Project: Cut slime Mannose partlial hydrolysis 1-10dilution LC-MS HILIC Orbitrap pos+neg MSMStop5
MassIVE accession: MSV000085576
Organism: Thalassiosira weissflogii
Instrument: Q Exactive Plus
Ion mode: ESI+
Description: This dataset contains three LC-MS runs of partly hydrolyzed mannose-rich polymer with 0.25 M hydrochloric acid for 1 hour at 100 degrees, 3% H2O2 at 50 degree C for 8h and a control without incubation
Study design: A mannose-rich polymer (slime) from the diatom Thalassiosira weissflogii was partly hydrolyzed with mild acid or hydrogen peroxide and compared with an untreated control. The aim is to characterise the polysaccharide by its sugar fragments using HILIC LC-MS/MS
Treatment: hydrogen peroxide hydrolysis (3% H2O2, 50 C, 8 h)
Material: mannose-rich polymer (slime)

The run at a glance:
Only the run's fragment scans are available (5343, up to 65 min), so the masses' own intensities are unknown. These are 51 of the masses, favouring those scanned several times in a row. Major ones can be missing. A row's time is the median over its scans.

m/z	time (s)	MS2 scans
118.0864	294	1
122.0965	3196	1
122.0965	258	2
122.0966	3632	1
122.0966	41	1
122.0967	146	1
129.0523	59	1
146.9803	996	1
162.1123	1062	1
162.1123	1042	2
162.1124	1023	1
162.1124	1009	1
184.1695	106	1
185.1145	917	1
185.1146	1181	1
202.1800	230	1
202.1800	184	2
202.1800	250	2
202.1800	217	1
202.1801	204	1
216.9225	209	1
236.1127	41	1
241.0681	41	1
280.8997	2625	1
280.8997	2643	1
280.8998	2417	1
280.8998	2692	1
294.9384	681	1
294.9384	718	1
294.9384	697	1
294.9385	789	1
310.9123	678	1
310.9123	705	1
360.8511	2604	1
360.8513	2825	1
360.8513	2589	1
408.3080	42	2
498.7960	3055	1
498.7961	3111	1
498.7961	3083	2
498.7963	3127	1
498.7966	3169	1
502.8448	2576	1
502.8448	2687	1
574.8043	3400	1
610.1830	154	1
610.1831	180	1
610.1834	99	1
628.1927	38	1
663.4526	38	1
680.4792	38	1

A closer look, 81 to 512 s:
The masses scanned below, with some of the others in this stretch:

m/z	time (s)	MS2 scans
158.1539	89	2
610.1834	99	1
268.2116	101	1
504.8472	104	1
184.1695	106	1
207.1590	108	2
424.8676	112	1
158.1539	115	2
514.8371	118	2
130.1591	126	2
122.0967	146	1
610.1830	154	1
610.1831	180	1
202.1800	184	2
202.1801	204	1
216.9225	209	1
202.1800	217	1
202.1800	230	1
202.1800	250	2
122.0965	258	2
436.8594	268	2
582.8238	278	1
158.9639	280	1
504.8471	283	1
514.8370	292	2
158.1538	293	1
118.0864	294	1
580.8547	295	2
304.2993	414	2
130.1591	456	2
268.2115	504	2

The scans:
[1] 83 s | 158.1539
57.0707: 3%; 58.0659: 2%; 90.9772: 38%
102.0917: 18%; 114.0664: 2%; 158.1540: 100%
Mass differences fit C4H8 to 102.0917. Peaks explained: 102.0917 C5H12NO+, 58.0659 C3H8N+, 57.0707 C4H9+. Tentative composition C9H20NO+.

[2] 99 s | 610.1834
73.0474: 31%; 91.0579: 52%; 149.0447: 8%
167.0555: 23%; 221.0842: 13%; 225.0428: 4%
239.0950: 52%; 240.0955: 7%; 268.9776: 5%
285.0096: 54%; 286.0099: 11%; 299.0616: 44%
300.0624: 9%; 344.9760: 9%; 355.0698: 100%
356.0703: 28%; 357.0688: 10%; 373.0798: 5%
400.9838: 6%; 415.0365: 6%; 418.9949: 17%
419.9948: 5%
Likely siloxane background ion. Confidence 0.95.

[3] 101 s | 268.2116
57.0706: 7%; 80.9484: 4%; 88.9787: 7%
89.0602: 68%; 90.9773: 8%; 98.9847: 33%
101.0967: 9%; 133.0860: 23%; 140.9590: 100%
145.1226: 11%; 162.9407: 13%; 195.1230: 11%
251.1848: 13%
Mass differences fit NH3 to 251.1848. The ion is C12H30NO5+. Much of the strong signal is not assigned to this ion.

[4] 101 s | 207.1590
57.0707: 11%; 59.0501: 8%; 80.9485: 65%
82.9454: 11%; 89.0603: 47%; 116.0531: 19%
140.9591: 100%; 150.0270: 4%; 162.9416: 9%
Assigned product ions: 89.0603 C4H9O2+, 59.0501 C3H7O+, 57.0707 C4H9+. The ion is C10H23O4+. Much of the strong signal is not assigned to this ion.

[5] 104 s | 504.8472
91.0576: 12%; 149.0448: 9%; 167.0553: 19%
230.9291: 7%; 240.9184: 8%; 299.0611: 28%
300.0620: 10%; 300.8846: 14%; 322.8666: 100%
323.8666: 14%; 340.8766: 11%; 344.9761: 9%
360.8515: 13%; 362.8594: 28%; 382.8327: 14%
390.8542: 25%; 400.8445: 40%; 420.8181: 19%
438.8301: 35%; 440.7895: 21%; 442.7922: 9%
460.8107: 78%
Likely inorganic or metal-containing ion. Confidence 0.80.

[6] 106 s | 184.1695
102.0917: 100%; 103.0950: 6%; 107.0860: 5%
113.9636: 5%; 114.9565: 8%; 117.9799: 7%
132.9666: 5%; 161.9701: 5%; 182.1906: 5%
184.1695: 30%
Assigned ions: 107.0860 C8H11+, 102.0917 C5H12NO+. Likely formula C11H21NO ([M+H]+, ion C11H22NO+). Confidence 0.79.

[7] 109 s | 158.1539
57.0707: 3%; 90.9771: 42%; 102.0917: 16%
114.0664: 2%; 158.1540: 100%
Mass differences fit C4H8 to 102.0917. Fragments: 102.0917 C5H12NO+, 57.0707 C4H9+. Likely formula C9H19NO ([M+H]+, ion C9H20NO+).

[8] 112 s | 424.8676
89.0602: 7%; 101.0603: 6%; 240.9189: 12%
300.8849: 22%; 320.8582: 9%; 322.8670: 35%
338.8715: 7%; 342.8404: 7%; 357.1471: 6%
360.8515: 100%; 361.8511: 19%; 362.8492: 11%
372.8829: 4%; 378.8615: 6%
Likely inorganic or metal-containing ion. Confidence 0.80.

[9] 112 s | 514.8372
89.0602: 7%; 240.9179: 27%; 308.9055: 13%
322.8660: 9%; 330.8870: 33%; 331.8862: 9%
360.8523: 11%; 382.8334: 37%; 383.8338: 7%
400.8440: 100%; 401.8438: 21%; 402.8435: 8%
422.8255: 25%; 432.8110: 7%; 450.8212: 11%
Likely inorganic or metal-containing ion. Confidence 0.80.

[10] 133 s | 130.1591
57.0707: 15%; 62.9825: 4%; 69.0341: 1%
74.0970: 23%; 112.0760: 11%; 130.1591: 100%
Fragments: 74.0970 C4H12N+, 57.0707 C4H9+. The ion is C8H20N+. Confidence 1.00. Likely class: Organonitrogen compounds.

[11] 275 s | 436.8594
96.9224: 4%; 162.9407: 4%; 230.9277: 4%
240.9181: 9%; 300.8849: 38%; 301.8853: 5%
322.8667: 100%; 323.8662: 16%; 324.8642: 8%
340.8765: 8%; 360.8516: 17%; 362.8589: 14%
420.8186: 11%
Likely inorganic or metal-containing ion. Confidence 0.80.

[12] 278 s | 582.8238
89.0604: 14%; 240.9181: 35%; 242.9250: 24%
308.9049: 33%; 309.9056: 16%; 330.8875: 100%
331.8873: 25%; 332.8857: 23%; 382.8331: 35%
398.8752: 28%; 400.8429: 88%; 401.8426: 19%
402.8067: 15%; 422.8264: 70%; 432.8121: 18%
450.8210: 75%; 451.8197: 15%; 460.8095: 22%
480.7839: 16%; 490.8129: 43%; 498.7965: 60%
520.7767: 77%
Likely inorganic or metal-containing ion. Confidence 0.80.

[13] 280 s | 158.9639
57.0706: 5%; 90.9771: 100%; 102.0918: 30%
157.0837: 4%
Likely salt cluster ion. Confidence 0.80.

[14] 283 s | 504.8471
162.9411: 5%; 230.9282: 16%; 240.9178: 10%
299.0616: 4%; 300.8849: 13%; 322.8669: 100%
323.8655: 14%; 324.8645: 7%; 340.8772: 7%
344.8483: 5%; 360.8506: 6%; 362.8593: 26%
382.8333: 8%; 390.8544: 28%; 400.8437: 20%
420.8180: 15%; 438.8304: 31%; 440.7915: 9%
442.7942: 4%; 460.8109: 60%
Likely inorganic or metal-containing ion. Confidence 0.80.

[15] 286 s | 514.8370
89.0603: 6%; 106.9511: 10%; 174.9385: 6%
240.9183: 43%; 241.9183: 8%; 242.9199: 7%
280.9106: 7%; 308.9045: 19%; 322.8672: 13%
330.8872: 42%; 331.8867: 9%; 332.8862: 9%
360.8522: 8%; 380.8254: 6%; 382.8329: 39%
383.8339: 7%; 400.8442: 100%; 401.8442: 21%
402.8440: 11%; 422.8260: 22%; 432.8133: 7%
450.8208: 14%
Likely inorganic or metal-containing ion. Confidence 0.80.

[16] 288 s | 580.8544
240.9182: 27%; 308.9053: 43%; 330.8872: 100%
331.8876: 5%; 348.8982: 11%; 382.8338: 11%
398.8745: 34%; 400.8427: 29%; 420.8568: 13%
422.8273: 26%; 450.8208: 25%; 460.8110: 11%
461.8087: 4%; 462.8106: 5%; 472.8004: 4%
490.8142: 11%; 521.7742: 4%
Likely inorganic or metal-containing ion. Confidence 0.80.

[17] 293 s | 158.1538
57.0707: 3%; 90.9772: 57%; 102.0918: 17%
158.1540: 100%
Mass differences fit C4H8 to 102.0918. Fragments: 102.0918 C5H12NO+, 57.0707 C4H9+. Likely formula C9H19NO ([M+H]+, ion C9H20NO+).

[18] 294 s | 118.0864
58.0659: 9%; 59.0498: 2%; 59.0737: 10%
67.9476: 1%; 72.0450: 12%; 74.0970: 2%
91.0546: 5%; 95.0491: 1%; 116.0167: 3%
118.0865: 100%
Mass differences fit CO2 to 74.0970, C2H6O to 72.0450, C2H4O2 to 58.0659. Fragment formulas: 74.0970 C4H12N+, 72.0450 C3H6NO+, 58.0659 C3H8N+. Tentative composition C5H12NO2+. Confidence 0.81.

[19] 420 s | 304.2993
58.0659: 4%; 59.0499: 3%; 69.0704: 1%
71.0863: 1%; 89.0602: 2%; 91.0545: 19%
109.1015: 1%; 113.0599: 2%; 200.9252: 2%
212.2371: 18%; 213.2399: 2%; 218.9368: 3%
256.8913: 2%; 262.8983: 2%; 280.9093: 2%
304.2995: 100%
Fragment formulas: 212.2371 C14H30N+, 91.0545 C7H7+. [M]+ of C21H38N: Benzododecinium, CCCCCCCCCCCC[N+](C)(C)Cc1ccccc1, or an isomer much like it. Confidence 0.91.

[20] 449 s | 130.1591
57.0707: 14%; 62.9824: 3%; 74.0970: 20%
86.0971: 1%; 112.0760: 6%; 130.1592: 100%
Fragments: 86.0971 C5H12N+, 74.0970 C4H12N+, 57.0707 C4H9+. The ion is C8H20N+. Confidence 1.00. Likely class: Organonitrogen compounds.

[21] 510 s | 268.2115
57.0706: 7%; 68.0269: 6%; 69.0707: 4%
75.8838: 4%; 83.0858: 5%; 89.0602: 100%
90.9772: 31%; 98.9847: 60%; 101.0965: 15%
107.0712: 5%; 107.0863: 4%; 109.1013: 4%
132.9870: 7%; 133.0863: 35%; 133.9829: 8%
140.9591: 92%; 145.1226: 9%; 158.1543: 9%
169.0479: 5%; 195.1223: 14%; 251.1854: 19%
Mass differences fit NH3 to 251.1854. Peaks explained: 251.1854 C12H27O5+, 133.0863 C6H13O3+, 101.0965 C6H13O+, 89.0602 C4H9O2+. Likely Tetraethyleneglycol monobutyl ether, CCCCOCCOCCOCCOCCO or a close isomer (C12H26O5, [M+NH4]+). Confidence 0.88.
Candidates for C12H26O5 [M+NH4]+, with the chance of each: Tetraethyleneglycol monobutyl ether, CCCCOCCOCCOCCOCCO 0.42; something else 0.58

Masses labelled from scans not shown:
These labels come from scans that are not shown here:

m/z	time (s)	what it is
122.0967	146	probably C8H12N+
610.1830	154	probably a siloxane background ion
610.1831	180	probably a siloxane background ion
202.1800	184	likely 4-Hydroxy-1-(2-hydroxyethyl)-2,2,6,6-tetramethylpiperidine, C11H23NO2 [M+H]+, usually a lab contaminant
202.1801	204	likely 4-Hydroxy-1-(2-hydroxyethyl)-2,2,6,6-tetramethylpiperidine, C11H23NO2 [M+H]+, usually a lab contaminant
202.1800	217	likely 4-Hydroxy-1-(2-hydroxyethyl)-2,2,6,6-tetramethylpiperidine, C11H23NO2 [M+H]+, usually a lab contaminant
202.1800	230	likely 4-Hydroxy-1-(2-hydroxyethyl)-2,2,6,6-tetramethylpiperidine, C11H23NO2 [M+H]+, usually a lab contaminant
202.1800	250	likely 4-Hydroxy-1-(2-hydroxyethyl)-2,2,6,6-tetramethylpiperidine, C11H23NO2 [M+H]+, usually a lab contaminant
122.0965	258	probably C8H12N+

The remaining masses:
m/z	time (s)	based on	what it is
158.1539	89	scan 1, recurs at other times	tentatively C9H20NO+ (perhaps background, or a peak's tail)
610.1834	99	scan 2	probably a siloxane background ion
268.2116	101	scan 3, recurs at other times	probably C12H30NO5+ (the spectrum may be mixed) (perhaps background, or a peak's tail)
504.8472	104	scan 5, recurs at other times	probably an inorganic or metal-containing ion (perhaps background, or a peak's tail)
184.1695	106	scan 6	probably C11H21NO [M+H]+
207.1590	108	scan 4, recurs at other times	probably C10H23O4+ (the spectrum may be mixed) (perhaps background, or a peak's tail)
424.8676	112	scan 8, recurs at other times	probably an inorganic or metal-containing ion (perhaps background, or a peak's tail)
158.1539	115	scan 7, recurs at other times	probably C9H19NO [M+H]+ (perhaps background, or a peak's tail)
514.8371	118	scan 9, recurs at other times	probably an inorganic or metal-containing ion (perhaps background, or a peak's tail)
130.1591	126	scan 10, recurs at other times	C8H20N+ (perhaps background, or a peak's tail)
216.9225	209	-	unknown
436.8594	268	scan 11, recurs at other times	probably an inorganic or metal-containing ion (perhaps background, or a peak's tail)
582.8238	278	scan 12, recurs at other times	probably an inorganic or metal-containing ion (perhaps background, or a peak's tail)
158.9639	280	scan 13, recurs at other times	probably a salt cluster ion (perhaps background, or a peak's tail)
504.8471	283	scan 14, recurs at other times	probably an inorganic or metal-containing ion (perhaps background, or a peak's tail)
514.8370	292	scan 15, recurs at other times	probably an inorganic or metal-containing ion (perhaps background, or a peak's tail)
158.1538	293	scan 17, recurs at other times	probably C9H19NO [M+H]+ (perhaps background, or a peak's tail)
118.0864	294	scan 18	tentatively C5H12NO2+
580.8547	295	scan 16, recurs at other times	probably an inorganic or metal-containing ion (perhaps background, or a peak's tail)
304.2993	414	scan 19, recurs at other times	Benzododecinium or an isomer, C21H38N [M]+, usually a lab contaminant (perhaps background, or a peak's tail)
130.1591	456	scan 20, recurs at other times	C8H20N+ (perhaps background, or a peak's tail)
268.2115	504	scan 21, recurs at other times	likely Tetraethyleneglycol monobutyl ether or an isomer, C12H26O5 [M+NH4]+, usually a lab contaminant (perhaps background, or a peak's tail)